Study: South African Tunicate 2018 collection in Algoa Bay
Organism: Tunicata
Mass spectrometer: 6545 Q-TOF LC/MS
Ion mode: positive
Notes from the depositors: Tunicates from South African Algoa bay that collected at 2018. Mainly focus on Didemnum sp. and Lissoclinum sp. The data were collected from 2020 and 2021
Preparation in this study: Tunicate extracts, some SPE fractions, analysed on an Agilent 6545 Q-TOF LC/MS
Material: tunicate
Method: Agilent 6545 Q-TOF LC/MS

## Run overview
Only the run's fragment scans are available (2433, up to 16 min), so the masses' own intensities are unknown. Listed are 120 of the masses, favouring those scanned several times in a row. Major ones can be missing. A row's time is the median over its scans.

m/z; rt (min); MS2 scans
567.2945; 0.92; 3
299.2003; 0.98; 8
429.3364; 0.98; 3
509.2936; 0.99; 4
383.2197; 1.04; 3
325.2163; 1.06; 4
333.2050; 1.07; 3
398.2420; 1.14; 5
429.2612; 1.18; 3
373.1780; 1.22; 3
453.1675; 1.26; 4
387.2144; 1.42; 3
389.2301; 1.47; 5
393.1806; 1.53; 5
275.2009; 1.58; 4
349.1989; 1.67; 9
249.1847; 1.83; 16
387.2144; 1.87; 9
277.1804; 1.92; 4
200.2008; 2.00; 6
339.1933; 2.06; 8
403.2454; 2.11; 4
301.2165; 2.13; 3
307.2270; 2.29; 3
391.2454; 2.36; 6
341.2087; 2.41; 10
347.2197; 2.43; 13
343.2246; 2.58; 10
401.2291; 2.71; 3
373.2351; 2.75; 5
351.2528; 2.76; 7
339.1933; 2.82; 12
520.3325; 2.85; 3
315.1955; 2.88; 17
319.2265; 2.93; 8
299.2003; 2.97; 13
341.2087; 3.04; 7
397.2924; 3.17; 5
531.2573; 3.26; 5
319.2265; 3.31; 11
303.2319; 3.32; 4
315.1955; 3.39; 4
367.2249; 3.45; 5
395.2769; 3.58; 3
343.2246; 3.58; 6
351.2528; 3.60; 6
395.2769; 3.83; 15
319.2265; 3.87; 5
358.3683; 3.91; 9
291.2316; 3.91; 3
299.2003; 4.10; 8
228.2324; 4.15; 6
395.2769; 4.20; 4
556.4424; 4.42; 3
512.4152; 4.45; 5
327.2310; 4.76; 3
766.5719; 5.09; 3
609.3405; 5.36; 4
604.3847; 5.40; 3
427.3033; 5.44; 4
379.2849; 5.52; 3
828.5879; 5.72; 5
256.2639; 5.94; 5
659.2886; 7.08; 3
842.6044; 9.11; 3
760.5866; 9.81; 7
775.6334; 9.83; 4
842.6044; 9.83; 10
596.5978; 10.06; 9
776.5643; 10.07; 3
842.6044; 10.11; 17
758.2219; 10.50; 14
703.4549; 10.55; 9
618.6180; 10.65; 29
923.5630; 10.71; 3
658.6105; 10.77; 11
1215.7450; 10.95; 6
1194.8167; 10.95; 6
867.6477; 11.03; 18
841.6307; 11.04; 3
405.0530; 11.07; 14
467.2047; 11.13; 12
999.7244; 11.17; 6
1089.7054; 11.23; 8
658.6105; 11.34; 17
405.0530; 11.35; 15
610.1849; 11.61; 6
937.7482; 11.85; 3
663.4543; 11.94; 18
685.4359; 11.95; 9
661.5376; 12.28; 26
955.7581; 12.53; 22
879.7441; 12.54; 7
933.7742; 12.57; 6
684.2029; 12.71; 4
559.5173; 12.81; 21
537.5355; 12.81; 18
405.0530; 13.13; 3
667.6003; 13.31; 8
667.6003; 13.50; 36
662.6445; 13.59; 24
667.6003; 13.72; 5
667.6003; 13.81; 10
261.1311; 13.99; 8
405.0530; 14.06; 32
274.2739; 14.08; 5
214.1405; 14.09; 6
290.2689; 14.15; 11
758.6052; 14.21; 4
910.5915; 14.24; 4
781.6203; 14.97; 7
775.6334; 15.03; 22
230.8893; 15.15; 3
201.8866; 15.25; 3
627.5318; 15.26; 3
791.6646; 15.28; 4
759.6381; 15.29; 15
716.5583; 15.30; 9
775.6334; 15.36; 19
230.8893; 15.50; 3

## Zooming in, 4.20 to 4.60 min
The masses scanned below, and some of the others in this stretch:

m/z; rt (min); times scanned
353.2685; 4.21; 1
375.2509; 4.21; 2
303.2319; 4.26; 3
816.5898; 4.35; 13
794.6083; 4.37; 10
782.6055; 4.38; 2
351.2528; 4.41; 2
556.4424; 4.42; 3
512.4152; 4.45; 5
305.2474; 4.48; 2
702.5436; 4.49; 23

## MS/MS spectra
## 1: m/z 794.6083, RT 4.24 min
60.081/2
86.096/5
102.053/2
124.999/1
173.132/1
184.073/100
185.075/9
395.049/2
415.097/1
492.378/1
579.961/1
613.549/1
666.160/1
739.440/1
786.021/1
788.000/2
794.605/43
[M+H]+ of PC O-38:5, C46H84NO7P (rule-based lipid annotation). Sum composition; the individual chains are not resolved.
Peak assignments: 86.096: C5H12N+; 184.073: C5H15NO4P+; 794.605: C46H85NO7P+ precursor

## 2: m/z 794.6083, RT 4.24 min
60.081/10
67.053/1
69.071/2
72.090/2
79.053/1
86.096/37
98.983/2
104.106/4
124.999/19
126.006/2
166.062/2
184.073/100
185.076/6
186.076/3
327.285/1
ether phosphatidylcholine; PC O-38:5; C46H84NO7P; [M+H]+.
Peak assignments: 60.081: C3H10N+; 86.096: C5H12N+; 124.999: C2H6O4P+; 184.073: C5H15NO4P+

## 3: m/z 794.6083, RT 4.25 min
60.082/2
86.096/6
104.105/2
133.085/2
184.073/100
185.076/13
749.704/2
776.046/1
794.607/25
Lipid: PC O-38:5 (C46H84NO7P, [M+H]+). Only the total of carbons and double bonds is known.
Peak assignments: 86.096: C5H12N+; 184.073: C5H15NO4P+; 794.607: C46H85NO7P+ precursor

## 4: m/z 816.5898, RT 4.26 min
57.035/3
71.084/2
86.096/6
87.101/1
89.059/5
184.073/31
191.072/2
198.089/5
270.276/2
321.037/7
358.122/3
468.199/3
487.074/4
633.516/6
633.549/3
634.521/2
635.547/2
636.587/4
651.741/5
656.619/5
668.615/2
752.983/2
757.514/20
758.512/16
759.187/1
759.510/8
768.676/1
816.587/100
Ion formula C46H84NNaO7P+; adduct and structure open. Another ion of the same compound would help confirm this. Confidence 0.96.
Peak assignments: 86.096: C5H12N+; 757.514: C43H75NaO7P+; 758.512: C42H74NNaO7P+; 816.587: C46H84NNaO7P+ precursor

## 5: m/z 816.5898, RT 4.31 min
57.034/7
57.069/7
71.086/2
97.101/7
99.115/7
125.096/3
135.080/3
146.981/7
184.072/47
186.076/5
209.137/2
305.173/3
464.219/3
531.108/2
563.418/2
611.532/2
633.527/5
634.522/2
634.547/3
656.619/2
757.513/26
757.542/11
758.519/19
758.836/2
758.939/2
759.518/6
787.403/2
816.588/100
Tentative composition C46H84NNaO7P+. Confidence 0.66.
Peak assignments: 57.034: C3H5O+; 71.086: C5H11+; 97.101: C7H13+; 125.096: C8H13O+; 135.080: C9H11O+; 146.981: C2H5NaO4P+; 305.173: C16H26NaO4+; 464.219: C22H36NNaO6P+; 563.418: C32H61NaO4P+; 633.527: C43H69O3+; 757.513: C43H75NaO7P+; 758.519: C43H76NaO7P+•; 759.518: C42H75NNaO7P+•; 816.588: C46H84NNaO7P+ precursor

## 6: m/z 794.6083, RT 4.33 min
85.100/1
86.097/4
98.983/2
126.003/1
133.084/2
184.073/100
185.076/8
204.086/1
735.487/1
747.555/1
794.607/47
Level 3: PC O-38:5 | C46H84NO7P | [M+H]+. Sum composition; the individual chains are not resolved.
Peak assignments: 184.073: C5H15NO4P+; 794.607: C46H85NO7P+ precursor

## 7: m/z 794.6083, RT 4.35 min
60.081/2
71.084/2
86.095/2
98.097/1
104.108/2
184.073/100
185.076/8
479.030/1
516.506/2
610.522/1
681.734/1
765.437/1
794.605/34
ether phosphatidylcholine; PC O-38:5; C46H84NO7P; [M+H]+.
Peak assignments: 184.073: C5H15NO4P+; 794.605: C46H85NO7P+ precursor

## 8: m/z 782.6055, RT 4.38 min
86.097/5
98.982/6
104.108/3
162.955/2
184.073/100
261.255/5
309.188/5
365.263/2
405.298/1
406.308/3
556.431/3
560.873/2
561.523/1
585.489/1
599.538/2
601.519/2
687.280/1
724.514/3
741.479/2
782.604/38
Tentative composition C45H85NO7P+. Confidence 0.89. Class: Glycerophospholipids.
Peak assignments: 86.097: C5H12N+; 184.073: C5H15NO4P+; 782.604: C45H85NO7P+ precursor

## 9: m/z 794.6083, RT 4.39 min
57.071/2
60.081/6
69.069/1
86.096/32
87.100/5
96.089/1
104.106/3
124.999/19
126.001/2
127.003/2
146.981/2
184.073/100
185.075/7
ether phosphatidylcholine; PC O-38:5; C46H84NO7P; [M+H]+. Only the total of carbons and double bonds is known.
Peak assignments: 60.081: C3H10N+; 86.096: C5H12N+; 124.999: C2H6O4P+; 184.073: C5H15NO4P+

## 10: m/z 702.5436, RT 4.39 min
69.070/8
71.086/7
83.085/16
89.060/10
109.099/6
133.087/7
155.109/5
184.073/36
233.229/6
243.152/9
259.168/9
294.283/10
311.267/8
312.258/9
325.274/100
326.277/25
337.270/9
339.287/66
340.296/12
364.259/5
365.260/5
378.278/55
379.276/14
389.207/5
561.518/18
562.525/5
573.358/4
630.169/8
Ion formula C39H77NO7P+; adduct and structure open. Confidence 1.00. Class: Glycerophospholipids.
Peak assignments: 69.070: C5H9+; 71.086: C5H11+; 83.085: C6H11+; 184.073: C5H15NO4P+; 259.168: C17H23O2+; 325.274: C20H37O3+; 339.287: C21H39O3+; 364.259: C18H39NO4P+; 389.207: C19H34O6P+

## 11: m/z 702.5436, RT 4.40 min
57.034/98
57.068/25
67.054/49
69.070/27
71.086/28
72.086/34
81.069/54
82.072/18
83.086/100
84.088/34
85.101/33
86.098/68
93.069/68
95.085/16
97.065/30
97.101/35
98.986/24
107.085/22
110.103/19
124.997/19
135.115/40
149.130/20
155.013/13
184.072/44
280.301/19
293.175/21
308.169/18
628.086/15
Ion formula C39H77NO7P+; adduct and structure open. Confidence 0.92.
Peak assignments: 57.034: C3H5O+; 67.054: C5H7+; 69.070: C5H9+; 71.086: C5H11+; 81.069: C6H9+; 83.086: C6H11+; 85.101: C6H13+; 95.085: C7H11+; 97.065: C6H9O+; 97.101: C7H13+; 107.085: C8H11+; 280.301: C19H38N+; 293.175: C17H25O4+

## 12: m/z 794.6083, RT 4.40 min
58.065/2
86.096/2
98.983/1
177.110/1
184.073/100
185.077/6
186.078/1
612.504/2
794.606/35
Level 3: PC O-38:5 | C46H84NO7P | [M+H]+.
Peak assignments: 184.073: C5H15NO4P+; 794.606: C46H85NO7P+ precursor

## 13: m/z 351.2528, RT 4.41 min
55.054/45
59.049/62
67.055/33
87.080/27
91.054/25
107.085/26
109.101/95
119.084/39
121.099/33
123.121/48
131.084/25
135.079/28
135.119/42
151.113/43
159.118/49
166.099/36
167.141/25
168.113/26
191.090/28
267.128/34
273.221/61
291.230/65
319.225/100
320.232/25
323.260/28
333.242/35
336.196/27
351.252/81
Ion formula C21H35O4+; adduct and structure open. Confidence 0.99.
Peak assignments: 55.054: C4H7+; 59.049: C3H7O+; 67.055: C5H7+; 87.080: C5H11O+; 91.054: C7H7+; 107.085: C8H11+; 109.101: C8H13+; 159.118: C12H15+; 166.099: C10H14O2+•; 273.221: C19H29O+; 291.230: C19H31O2+; 319.225: C20H31O3+; 333.242: C21H33O3+; 351.252: C21H35O4+ precursor

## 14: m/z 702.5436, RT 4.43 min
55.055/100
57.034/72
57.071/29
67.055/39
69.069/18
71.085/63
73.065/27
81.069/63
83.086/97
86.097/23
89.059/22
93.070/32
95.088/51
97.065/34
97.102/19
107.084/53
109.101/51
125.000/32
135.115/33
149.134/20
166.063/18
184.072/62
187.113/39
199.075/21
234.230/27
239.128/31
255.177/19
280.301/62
C39H77NO7P+; most likely C39H76NO7P as [M+H]+. No structure assigned. Confidence 0.86.
Peak assignments: 57.034: C3H5O+; 57.071: C4H9+; 67.055: C5H7+; 71.085: C5H11+; 73.065: C4H9O+; 81.069: C6H9+; 83.086: C6H11+; 86.097: C5H12N+; 93.070: C7H9+; 97.065: C6H9O+; 97.102: C7H13+; 109.101: C8H13+; 125.000: C2H6O4P+; 166.063: C5H13NO3P+; 187.113: C13H15O+; 199.075: C13H11O2+; 239.128: C13H19O4+; 280.301: C19H38N+

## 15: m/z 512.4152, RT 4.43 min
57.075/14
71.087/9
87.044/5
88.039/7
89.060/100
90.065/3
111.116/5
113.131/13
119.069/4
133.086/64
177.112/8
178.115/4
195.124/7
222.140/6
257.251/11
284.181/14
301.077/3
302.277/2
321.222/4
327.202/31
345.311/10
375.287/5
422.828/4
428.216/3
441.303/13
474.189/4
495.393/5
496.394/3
C26H58NO8+; most likely C26H54O8 as [M+NH4]+. No structure assigned. Confidence 0.90.
Peak assignments: 87.044: C4H7O2+; 89.060: C4H9O2+; 111.116: C8H15+; 133.086: C6H13O3+; 177.112: C8H17O4+; 327.202: C14H31O8+

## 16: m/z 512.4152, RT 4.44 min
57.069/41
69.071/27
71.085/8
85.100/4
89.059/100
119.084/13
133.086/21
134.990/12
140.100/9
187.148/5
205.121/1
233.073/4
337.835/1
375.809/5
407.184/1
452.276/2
C26H58NO8+; most likely C26H54O8 as [M+NH4]+. No structure assigned. This scan alone may not settle the call. Confidence 0.75.
Ranked candidates for C26H54O8 [M+NH4]+: Dodecylheptaglycol, CCCCCCCCCCCCOCCOCCOCCOCCOCCOCCOCCO 0.45; CCCCCCOCCOCCOCCOCCOCCOCCOCCOCCCCCC 0.03; other 0.52
Peak assignments: 69.071: C5H9+; 71.085: C5H11+; 89.059: C4H9O2+; 133.086: C6H13O3+; 187.148: C14H19+

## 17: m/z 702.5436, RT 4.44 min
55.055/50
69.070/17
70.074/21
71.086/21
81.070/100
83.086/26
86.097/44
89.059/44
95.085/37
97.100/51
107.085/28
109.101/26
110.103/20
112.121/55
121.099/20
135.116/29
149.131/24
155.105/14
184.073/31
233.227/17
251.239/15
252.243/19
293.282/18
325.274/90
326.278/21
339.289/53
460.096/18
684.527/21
Tentatively the lipid PE O-34:2 (C39H76NO7P, [M+H]+). Confidence 0.57.
Peak assignments: 55.055: C4H7+; 69.070: C5H9+; 71.086: C5H11+; 81.070: C6H9+; 83.086: C6H11+; 86.097: C5H12N+; 95.085: C7H11+; 97.100: C7H13+; 107.085: C8H11+; 109.101: C8H13+; 135.116: C10H15+; 184.073: C5H15NO4P+; 233.227: C17H29+; 293.282: C20H37O+; 325.274: C20H37O3+; 339.289: C21H39O3+

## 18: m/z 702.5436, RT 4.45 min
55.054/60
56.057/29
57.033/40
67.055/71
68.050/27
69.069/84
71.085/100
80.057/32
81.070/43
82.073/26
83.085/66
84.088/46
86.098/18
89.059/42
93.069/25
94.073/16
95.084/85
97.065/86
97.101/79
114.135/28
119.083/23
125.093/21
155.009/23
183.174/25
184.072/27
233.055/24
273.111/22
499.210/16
Tentative composition C39H77NO7P+. Confidence 0.64.
Peak assignments: 55.054: C4H7+; 57.033: C3H5O+; 67.055: C5H7+; 69.069: C5H9+; 71.085: C5H11+; 81.070: C6H9+; 83.085: C6H11+; 93.069: C7H9+; 97.065: C6H9O+; 97.101: C7H13+; 155.009: C3H8O5P+; 183.174: C12H23O+; 184.072: C5H15NO4P+; 273.111: C16H17O4+

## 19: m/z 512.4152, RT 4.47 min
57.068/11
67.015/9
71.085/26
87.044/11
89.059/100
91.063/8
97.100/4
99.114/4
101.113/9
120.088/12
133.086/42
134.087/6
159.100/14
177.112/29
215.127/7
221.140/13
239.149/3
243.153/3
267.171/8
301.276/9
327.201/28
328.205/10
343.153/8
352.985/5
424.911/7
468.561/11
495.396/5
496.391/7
C26H58NO8+; most likely C26H54O8 as [M+NH4]+. No structure assigned. Confidence 0.81.
Ranked candidates for C26H54O8 [M+NH4]+: Dodecylheptaglycol, CCCCCCCCCCCCOCCOCCOCCOCCOCCOCCOCCO 0.38; other 0.62
Peak assignments: 71.085: C5H11+; 87.044: C4H7O2+; 89.059: C4H9O2+; 133.086: C6H13O3+; 177.112: C8H17O4+; 215.127: C11H19O4+; 327.201: C14H31O8+

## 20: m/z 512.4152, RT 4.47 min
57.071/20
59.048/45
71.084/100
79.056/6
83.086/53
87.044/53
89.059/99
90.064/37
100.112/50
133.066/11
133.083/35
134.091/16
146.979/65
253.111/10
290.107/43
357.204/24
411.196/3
Tentative composition C26H58NO8+.

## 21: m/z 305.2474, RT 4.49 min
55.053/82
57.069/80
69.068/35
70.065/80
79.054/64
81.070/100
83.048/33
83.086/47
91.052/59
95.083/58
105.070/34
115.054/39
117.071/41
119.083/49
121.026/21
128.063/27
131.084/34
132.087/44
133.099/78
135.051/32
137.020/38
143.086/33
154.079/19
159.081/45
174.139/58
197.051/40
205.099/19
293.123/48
By mass alone: 117.071 C9H9+, 105.070 C8H9+, 83.086 C6H11+, 81.070 C6H9+, 79.054 C6H7+, 70.065 C4H8N+. Formula: undetermined. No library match.

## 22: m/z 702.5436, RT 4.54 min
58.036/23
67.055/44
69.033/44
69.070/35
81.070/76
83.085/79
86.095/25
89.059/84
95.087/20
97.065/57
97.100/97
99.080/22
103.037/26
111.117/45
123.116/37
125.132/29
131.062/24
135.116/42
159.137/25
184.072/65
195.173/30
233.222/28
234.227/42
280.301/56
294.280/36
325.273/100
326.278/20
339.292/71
Tentative composition C39H77NO7P+. Confidence 0.59.
Peak assignments: 67.055: C5H7+; 69.033: C4H5O+; 69.070: C5H9+; 81.070: C6H9+; 83.085: C6H11+; 97.065: C6H9O+; 97.100: C7H13+; 99.080: C6H11O+; 111.117: C8H15+; 123.116: C9H15+; 125.132: C9H17+; 135.116: C10H15+; 159.137: C9H19O2+; 184.072: C5H15NO4P+; 195.173: C13H23O+; 280.301: C19H38N+; 294.280: C19H36NO+; 325.273: C20H37O3+; 339.292: C24H37N+•

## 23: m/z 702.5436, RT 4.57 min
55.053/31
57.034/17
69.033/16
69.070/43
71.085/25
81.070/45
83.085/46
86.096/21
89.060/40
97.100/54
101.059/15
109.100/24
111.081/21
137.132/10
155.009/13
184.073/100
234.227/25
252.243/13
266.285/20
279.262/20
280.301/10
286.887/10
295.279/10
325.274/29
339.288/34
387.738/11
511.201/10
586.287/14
Tentative composition C39H77NO7P+. Confidence 0.74.
Peak assignments: 55.053: C4H7+; 57.034: C3H5O+; 69.033: C4H5O+; 69.070: C5H9+; 71.085: C5H11+; 81.070: C6H9+; 83.085: C6H11+; 97.100: C7H13+; 101.059: C5H9O2+; 111.081: C7H11O+; 137.132: C10H17+; 184.073: C5H15NO4P+; 266.285: C18H36N+; 280.301: C19H38N+; 325.274: C20H37O3+; 339.288: C21H39O3+

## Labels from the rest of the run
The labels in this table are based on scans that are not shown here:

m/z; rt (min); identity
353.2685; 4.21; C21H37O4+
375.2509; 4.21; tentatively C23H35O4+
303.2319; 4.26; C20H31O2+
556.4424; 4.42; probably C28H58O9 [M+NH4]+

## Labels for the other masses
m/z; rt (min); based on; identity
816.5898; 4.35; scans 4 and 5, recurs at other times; probably C46H84NNaO7P+ (perhaps background, or a peak's tail)
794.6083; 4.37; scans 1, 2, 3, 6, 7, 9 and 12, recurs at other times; PC O-38:5, C46H84NO7P [M+H]+ (perhaps background, or a peak's tail)
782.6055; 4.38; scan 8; tentatively C45H85NO7P+
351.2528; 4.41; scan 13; C21H35O4+
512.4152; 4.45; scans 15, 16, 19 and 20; probably C26H54O8 [M+NH4]+
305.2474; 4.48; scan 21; unknown
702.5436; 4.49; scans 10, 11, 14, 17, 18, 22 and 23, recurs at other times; tentatively PE O-34:2, C39H76NO7P [M+H]+ (perhaps background, or a peak's tail)